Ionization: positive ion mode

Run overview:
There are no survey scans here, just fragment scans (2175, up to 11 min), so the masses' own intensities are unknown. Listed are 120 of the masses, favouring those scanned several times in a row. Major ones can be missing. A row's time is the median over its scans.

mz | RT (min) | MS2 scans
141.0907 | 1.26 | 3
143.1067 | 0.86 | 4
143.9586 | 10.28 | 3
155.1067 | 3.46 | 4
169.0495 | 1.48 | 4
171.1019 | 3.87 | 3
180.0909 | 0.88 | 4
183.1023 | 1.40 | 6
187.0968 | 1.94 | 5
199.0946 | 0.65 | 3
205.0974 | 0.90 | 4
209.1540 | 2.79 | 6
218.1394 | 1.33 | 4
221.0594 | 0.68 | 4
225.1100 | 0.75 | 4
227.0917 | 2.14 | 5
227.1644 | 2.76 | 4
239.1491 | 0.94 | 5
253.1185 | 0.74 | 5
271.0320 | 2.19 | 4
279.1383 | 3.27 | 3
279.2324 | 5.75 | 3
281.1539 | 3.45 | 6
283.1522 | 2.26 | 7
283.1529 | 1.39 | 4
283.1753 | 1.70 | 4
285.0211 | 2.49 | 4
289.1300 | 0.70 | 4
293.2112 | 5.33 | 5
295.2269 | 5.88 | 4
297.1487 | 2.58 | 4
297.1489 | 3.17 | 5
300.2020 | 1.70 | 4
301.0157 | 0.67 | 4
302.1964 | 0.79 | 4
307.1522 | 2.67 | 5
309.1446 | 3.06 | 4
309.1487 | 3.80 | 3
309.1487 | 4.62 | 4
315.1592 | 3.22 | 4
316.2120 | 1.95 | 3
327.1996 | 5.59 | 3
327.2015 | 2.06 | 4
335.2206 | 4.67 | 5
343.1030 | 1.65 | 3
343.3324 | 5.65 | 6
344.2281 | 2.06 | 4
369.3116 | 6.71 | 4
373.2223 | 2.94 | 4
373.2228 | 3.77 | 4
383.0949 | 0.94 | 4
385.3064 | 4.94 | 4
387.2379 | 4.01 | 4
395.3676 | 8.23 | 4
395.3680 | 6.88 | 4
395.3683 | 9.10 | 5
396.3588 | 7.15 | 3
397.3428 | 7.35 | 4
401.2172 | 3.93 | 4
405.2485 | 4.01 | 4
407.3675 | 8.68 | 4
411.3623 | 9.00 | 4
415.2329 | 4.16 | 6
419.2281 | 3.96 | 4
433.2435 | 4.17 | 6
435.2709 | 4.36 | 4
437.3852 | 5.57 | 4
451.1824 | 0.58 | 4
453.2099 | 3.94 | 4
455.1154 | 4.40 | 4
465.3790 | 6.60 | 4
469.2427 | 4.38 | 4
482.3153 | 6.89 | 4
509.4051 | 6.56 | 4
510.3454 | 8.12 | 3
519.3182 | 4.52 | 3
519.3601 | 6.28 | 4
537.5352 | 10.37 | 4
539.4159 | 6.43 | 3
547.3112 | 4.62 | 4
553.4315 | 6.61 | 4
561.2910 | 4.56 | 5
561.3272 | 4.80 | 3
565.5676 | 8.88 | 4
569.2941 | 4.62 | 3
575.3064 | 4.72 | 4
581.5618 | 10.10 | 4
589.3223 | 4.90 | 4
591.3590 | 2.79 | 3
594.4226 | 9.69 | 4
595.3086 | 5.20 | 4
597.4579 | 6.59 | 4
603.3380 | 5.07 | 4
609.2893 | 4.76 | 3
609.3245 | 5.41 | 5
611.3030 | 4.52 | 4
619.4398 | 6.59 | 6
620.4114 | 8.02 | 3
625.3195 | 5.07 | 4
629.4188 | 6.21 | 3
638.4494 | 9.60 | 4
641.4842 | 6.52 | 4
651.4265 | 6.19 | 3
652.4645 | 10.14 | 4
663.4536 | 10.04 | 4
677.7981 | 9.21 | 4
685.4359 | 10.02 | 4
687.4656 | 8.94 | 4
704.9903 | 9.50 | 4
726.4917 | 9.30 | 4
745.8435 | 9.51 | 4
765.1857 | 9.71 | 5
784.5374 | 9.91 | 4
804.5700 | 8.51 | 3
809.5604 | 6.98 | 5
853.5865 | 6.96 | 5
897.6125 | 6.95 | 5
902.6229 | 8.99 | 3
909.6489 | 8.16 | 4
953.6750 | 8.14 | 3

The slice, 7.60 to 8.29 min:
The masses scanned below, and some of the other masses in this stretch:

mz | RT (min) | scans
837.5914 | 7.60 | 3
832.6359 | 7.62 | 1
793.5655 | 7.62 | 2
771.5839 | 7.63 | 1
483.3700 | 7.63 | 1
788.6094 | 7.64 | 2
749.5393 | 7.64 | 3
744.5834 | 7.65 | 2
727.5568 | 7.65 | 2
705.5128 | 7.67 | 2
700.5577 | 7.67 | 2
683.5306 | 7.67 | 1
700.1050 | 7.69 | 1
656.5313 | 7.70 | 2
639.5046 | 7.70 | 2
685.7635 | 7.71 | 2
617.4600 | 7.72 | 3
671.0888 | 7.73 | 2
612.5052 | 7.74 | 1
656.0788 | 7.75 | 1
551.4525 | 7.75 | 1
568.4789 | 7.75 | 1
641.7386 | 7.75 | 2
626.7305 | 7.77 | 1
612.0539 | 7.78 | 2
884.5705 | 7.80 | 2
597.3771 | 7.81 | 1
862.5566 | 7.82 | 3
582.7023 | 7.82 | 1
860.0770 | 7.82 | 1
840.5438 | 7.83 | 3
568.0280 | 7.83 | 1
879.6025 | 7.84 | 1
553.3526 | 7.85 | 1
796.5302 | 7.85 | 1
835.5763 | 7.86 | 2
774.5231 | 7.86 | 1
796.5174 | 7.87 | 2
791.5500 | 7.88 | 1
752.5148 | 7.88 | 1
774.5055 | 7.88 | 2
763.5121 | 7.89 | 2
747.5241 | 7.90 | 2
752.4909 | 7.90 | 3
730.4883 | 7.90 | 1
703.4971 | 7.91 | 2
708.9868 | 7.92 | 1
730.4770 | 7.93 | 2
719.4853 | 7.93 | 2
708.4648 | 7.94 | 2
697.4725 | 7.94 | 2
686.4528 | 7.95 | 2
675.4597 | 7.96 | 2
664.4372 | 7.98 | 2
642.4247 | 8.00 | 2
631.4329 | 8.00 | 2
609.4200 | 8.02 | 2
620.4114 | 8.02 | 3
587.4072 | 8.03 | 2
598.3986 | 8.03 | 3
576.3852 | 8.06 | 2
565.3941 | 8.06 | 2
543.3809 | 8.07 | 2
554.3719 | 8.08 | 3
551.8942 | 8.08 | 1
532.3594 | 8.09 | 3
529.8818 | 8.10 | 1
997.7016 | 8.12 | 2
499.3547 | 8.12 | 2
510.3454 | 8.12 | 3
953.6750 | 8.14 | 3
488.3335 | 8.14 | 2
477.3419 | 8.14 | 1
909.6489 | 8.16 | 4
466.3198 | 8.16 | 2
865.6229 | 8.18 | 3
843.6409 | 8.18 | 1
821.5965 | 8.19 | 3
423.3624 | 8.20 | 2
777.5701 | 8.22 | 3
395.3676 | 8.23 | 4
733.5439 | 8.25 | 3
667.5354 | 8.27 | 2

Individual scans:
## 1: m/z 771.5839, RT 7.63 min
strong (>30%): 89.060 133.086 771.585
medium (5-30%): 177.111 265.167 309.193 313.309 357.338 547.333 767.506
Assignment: Tentative composition C40H83O13+. This scan alone may not settle the call.
Annotated peaks: 89.060: C4H9O2+; 357.338: C22H45O3+; 547.333: C24H51O13+; 771.585: C40H83O13+ (precursor)
Ranked candidates for C40H82O13 [M+H]+: 0.19 CCCCCCCCCCCCCCCCOCCOCCOCCOCCOCCOCCOCCOCCOCCOCCOCCOCCO; 0.81 other

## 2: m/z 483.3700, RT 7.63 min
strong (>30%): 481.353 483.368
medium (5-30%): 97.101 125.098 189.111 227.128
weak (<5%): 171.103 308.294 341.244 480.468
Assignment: Tentative composition C28H51O6+. This scan alone may not settle the call.

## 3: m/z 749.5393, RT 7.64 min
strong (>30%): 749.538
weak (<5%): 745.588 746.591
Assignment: Tentative composition C38H78NaO12+. This ion alone may not settle the call.

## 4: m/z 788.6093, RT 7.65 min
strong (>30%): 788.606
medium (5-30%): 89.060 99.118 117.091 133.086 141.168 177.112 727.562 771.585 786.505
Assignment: Tentative composition C40H86NO13+.

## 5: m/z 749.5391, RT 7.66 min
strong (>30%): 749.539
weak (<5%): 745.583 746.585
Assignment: Tentative composition C38H78NaO12+. This ion alone may not settle the call.

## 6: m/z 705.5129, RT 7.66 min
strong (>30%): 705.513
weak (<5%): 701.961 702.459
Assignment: Tentative composition C36H74NaO11+. This ion alone may not settle the call.

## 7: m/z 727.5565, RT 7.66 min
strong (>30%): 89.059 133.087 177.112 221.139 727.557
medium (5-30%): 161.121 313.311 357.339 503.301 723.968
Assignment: C38H79O12+; most likely C38H78O12 as [M+H]+. No structure assigned. Likely class: Organooxygen compounds.
Annotated peaks: 89.059: C4H9O2+; 221.139: C10H21O5+; 313.311: C20H41O2+; 727.557: C38H79O12+ (precursor)
Ranked candidates for C38H78O12 [M+H]+: 0.38 CCCCCCCCCCCCCCCCOCCOCCOCCOCCOCCOCCOCCOCCOCCOCCOCCO; 0.62 other

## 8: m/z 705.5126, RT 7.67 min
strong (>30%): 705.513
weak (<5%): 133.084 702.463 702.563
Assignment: Tentative composition C36H74NaO11+. This ion alone may not settle the call.

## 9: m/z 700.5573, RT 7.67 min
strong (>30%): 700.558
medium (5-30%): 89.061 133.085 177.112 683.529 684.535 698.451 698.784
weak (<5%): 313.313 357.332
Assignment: Tentative composition C36H78NO11+.

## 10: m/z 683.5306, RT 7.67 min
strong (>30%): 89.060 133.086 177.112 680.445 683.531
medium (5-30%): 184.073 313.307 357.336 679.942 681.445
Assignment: C36H75O11+; most likely C36H74O11 as [M+H]+. No structure assigned. Likely class: Organooxygen compounds.
Annotated peaks: 89.060: C4H9O2+; 357.336: C22H45O3+; 683.531: C36H75O11+ (precursor)
Ranked candidates for C36H74O11 [M+H]+: 0.49 CCCCCCCCCCCCCCCCOCCOCCOCCOCCOCCOCCOCCOCCOCCOCCO; 0.51 other

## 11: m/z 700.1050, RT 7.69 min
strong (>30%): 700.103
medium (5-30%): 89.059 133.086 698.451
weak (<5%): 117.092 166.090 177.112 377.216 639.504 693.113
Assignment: By mass alone: 89.059 C4H9O2+. Possible markers: 89.059 (polyethylene glycol unit).

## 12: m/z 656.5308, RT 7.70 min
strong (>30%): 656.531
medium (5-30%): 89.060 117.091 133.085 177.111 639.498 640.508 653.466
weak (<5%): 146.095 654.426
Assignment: Tentatively CCCCCCCCCCCCCCCCOCCOCCOCCOCCOCCOCCOCCOCCOCCO or a related isomer (C34H70O10, [M+NH4]+).

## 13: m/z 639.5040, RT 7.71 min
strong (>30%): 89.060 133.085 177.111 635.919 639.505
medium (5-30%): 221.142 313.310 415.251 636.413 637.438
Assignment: Comes out with scan 12, and the two masses fit one molecule, C34H70O10, as [M+NH4]+ there and [M+H]+ here. So this ion is probably C34H71O10+.

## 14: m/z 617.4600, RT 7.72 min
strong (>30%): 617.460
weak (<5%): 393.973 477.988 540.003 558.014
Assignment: The ion is C32H66NaO9+. This ion alone may not settle the call.

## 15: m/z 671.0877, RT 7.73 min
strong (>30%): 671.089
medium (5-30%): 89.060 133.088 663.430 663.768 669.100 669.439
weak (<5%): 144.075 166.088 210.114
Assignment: By mass alone: 89.060 C4H9O2+. Possible markers: 89.060 (polyethylene glycol unit).

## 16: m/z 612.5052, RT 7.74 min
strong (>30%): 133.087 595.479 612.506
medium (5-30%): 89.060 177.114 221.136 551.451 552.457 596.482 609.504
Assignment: Tentative composition C32H70NO9+. This scan alone may not settle the call.

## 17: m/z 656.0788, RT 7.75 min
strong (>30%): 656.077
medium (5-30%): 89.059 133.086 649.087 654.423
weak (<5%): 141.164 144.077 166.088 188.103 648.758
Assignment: By mass alone: 144.077 C5H10N3O2+, 141.164 C10H21+.

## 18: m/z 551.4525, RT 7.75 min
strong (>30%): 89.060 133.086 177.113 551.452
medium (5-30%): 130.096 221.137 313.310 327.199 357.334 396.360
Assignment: C30H63O8+; most likely C30H62O8 as [M+H]+. No structure assigned. This scan alone may not settle the call.
Annotated peaks: 313.310: C20H41O2+; 551.452: C30H63O8+ (precursor)
Ranked candidates for C30H62O8 [M+H]+: 0.28 CCCCCCCCCCCCCCCCOCCOCCOCCOCCOCCOCCOCCO; 0.72 other

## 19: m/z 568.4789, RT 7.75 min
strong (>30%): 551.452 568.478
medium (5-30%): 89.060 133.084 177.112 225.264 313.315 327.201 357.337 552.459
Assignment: Comes out with scan 18, and together they fit one molecule, C30H62O8, as [M+H]+ there and [M+NH4]+ here. That would make the ion C30H66NO8+.
Annotated peaks: 551.452: C30H63O8+ loss of NH3; 568.478: C30H66NO8+ (precursor)

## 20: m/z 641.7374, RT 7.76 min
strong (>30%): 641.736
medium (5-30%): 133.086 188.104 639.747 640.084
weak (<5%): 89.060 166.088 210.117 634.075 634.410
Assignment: By mass alone: 89.060 C4H9O2+. Possible markers: 89.060 (polyethylene glycol unit).

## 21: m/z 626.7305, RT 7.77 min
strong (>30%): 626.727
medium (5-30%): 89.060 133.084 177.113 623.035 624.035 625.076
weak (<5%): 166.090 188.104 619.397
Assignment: By mass alone: 89.060 C4H9O2+. Possible markers: 89.060 (polyethylene glycol unit).

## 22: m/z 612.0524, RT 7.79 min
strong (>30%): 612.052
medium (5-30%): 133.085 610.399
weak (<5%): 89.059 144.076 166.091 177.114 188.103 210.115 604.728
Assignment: By mass alone: 144.076 C5H10N3O2+, 89.059 C4H9O2+. Possible markers: 89.059 (polyethylene glycol unit).

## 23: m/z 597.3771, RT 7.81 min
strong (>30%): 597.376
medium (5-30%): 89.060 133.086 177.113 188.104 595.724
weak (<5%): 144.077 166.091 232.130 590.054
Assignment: By mass alone: 144.077 C5H10N3O2+, 89.060 C4H9O2+. Possible markers: 89.060 (polyethylene glycol unit).

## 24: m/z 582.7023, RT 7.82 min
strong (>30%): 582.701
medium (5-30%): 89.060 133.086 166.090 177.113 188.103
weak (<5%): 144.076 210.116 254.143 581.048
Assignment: By mass alone: 89.060 C4H9O2+. Possible markers: 89.060 (polyethylene glycol unit).

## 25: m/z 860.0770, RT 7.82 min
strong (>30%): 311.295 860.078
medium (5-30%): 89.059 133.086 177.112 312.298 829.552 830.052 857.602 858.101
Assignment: Unassigned.

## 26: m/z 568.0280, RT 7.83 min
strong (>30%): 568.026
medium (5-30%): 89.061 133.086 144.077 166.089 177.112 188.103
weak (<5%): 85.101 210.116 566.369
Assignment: By mass alone: 144.077 C5H10N3O2+, 85.101 C6H13+.

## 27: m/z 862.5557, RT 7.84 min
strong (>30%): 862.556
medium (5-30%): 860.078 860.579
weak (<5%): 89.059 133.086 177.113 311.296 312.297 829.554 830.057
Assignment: By mass alone: 89.059 C4H9O2+. Possible markers: 89.059 (polyethylene glycol unit).

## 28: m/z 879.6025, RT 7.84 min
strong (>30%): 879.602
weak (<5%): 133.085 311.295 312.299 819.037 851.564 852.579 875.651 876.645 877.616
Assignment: Tentative composition C44H88NaO15+. This ion alone may not settle the call.

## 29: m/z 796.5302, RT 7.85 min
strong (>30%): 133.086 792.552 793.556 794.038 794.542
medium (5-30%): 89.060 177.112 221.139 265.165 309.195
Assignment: By mass alone: 89.060 C4H9O2+. Possible markers: 89.060 (polyethylene glycol unit).

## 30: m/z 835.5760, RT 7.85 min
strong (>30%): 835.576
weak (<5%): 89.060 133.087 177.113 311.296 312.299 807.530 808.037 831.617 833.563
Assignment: Tentative composition C42H84NaO14+. This ion alone may not settle the call.

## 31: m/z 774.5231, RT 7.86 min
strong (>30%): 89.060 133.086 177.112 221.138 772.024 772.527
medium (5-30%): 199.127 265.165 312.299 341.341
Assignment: By mass alone: 89.060 C4H9O2+. Possible markers: 89.060 (polyethylene glycol unit).

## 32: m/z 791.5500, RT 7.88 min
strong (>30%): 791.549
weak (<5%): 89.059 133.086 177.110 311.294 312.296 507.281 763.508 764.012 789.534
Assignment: Tentative composition C40H80NaO13+. This ion alone may not settle the call.

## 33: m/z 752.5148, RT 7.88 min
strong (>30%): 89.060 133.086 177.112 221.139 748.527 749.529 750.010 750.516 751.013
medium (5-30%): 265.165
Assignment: By mass alone: 89.060 C4H9O2+. Possible markers: 89.060 (polyethylene glycol unit).

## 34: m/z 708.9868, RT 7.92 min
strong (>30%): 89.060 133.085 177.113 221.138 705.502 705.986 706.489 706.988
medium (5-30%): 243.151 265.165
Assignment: By mass alone: 89.060 C4H9O2+. Possible markers: 89.060 (polyethylene glycol unit).

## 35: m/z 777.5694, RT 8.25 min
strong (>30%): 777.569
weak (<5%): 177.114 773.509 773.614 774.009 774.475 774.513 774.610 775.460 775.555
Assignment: Tentative composition C40H82NaO12+. This ion alone may not settle the call.

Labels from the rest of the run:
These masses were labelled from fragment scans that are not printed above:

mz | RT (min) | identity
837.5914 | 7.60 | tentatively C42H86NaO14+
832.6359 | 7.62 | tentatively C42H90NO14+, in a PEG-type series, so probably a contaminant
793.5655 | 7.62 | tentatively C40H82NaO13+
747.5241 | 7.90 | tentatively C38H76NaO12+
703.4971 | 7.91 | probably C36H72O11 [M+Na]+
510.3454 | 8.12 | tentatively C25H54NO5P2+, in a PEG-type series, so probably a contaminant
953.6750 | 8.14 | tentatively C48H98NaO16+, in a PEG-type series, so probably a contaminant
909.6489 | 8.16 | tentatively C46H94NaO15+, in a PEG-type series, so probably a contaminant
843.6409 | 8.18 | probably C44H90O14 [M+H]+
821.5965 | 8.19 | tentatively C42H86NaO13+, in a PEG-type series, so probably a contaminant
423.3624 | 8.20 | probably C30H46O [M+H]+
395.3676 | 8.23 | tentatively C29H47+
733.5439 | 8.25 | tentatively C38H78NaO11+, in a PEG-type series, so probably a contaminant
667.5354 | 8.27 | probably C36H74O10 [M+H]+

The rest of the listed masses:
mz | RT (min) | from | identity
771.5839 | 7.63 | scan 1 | tentatively C40H83O13+
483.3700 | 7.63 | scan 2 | tentatively C28H51O6+
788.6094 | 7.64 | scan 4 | tentatively C40H86NO13+, in a PEG-type series, so probably a contaminant
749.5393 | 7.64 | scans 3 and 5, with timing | probably [M+Na]+ of the molecule that gives 727.5568 (C38H78O12)
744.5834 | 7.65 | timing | probably [M+NH4]+ of the molecule that gives 727.5568 (C38H78O12)
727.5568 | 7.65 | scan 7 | probably C38H78O12 [M+H]+
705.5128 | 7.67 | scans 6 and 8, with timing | probably [M+Na]+ of the molecule that gives 683.5306 (C36H74O11)
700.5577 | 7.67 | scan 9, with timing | probably [M+NH4]+ of the molecule that gives 683.5306 (C36H74O11)
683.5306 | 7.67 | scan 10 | probably C36H74O11 [M+H]+
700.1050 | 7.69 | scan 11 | no label
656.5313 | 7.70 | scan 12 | tentatively CCCCCCCCCCCCCCCCOCCOCCOCCOCCOCCOCCOCCOCCOCCO or an isomer, C34H70O10 [M+NH4]+, usually a lab contaminant
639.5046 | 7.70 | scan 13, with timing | probably [M+H]+ of the molecule that gives 656.5313 (tentatively CCCCCCCCCCCCCCCCOCCOCCOCCOCCOCCOCCOCCOCCOCCO or an isomer), usually a lab contaminant
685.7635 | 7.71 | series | likely a PEG-type polymer or detergent, in a series 44.026 Da apart in neutral mass
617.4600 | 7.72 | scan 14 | probably C32H66NaO9+
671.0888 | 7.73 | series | likely a PEG-type polymer or detergent, in a series 44.026 Da apart in neutral mass
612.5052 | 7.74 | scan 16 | tentatively C32H70NO9+, in a PEG-type series, so probably a contaminant
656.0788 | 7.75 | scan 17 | no label
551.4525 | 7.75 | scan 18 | probably C30H62O8 [M+H]+
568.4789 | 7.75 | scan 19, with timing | probably [M+NH4]+ of the molecule that gives 551.4525 (C30H62O8)
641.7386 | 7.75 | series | likely a PEG-type polymer or detergent, in a series 44.026 Da apart in neutral mass
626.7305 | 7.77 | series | likely a PEG-type polymer or detergent, in a series 44.026 Da apart in neutral mass
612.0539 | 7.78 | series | likely a PEG-type polymer or detergent, in a series 44.026 Da apart in neutral mass
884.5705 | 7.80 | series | likely a PEG-type polymer or detergent, in a series 44.026 Da apart in neutral mass
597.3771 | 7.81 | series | likely a PEG-type polymer or detergent, in a series 44.026 Da apart in neutral mass
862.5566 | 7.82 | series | likely a PEG-type polymer or detergent, in a series 44.026 Da apart in neutral mass
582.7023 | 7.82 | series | likely a PEG-type polymer or detergent, in a series 44.026 Da apart in neutral mass
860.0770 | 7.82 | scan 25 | no label
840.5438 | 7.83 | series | likely a PEG-type polymer or detergent, in a series 44.026 Da apart in neutral mass
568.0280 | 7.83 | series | likely a PEG-type polymer or detergent, in a series 44.026 Da apart in neutral mass
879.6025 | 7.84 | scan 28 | tentatively C44H88NaO15+
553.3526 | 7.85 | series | likely a PEG-type polymer or detergent, in a series 44.026 Da apart in neutral mass
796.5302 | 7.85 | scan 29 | no label
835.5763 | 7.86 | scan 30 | tentatively C42H84NaO14+
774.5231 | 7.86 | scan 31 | no label
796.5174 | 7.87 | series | likely a PEG-type polymer or detergent, in a series 44.026 Da apart in neutral mass
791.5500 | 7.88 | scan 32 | tentatively C40H80NaO13+
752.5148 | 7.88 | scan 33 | no label
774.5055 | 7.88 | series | likely a PEG-type polymer or detergent, in a series 44.026 Da apart in neutral mass
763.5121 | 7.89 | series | likely a PEG-type polymer or detergent, in a series 44.026 Da apart in neutral mass
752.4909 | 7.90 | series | likely a PEG-type polymer or detergent, in a series 44.026 Da apart in neutral mass
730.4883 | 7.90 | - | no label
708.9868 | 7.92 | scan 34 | no label
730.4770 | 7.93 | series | likely a PEG-type polymer or detergent, in a series 44.026 Da apart in neutral mass
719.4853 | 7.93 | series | likely a PEG-type polymer or detergent, in a series 44.026 Da apart in neutral mass
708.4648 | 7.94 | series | likely a PEG-type polymer or detergent, in a series 44.026 Da apart in neutral mass
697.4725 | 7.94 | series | likely a PEG-type polymer or detergent, in a series 44.026 Da apart in neutral mass
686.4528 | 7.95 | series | likely a PEG-type polymer or detergent, in a series 44.026 Da apart in neutral mass
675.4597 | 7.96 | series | likely a PEG-type polymer or detergent, in a series 44.026 Da apart in neutral mass
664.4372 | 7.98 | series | likely a PEG-type polymer or detergent, in a series 44.026 Da apart in neutral mass
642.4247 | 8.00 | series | likely a PEG-type polymer or detergent, in a series 44.026 Da apart in neutral mass
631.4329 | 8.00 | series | likely a PEG-type polymer or detergent, in a series 44.026 Da apart in neutral mass
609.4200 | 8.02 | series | likely a PEG-type polymer or detergent, in a series 44.026 Da apart in neutral mass
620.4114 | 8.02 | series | likely a PEG-type polymer or detergent, in a series 44.026 Da apart in neutral mass
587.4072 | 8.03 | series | likely a PEG-type polymer or detergent, in a series 44.026 Da apart in neutral mass
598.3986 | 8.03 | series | likely a PEG-type polymer or detergent, in a series 44.026 Da apart in neutral mass
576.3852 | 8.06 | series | likely a PEG-type polymer or detergent, in a series 44.026 Da apart in neutral mass
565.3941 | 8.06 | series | likely a PEG-type polymer or detergent, in a series 44.026 Da apart in neutral mass
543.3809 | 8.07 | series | likely a PEG-type polymer or detergent, in a series 44.026 Da apart in neutral mass
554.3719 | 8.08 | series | likely a PEG-type polymer or detergent, in a series 44.026 Da apart in neutral mass
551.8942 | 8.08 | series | likely a PEG-type polymer or detergent, in a series 44.026 Da apart in neutral mass
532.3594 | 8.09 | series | likely a PEG-type polymer or detergent, in a series 44.026 Da apart in neutral mass
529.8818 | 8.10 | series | likely a PEG-type polymer or detergent, in a series 44.026 Da apart in neutral mass
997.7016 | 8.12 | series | likely a PEG-type polymer or detergent, in a series 44.026 Da apart in neutral mass
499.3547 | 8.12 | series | likely a PEG-type polymer or detergent, in a series 44.026 Da apart in neutral mass
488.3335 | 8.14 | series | likely a PEG-type polymer or detergent, in a series 44.026 Da apart in neutral mass
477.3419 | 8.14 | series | likely a PEG-type polymer or detergent, in a series 44.026 Da apart in neutral mass
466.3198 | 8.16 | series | likely a PEG-type polymer or detergent, in a series 44.026 Da apart in neutral mass
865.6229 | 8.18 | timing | probably [M+Na]+ of the molecule that gives 843.6409 (C44H90O14)
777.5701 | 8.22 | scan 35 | tentatively C40H82NaO12+, in a PEG-type series, so probably a contaminant

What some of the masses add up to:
- At 7.65 min, 3 masses probably come from one molecule, C38H78O12: 727.5568 [M+H]+, 749.5393 [M+Na]+ and 744.5834 [M+NH4]+.
- At 7.67 min, 3 masses probably come from one molecule, C36H74O11: 683.5306 [M+H]+, 705.5128 [M+Na]+ and 700.5577 [M+NH4]+.
- At 7.70 min, 2 masses probably come from one molecule, tentatively CCCCCCCCCCCCCCCCOCCOCCOCCOCCOCCOCCOCCOCCOCCO or an isomer (C34H70O10), usually a lab contaminant: 656.5313 [M+NH4]+ and 639.5046 [M+H]+.
- At 7.75 min, 2 masses probably come from one molecule, C30H62O8: 551.4525 [M+H]+ and 568.4789 [M+NH4]+.
- At 8.18 min, 2 masses probably come from one molecule, C44H90O14: 843.6409 [M+H]+ and 865.6229 [M+Na]+.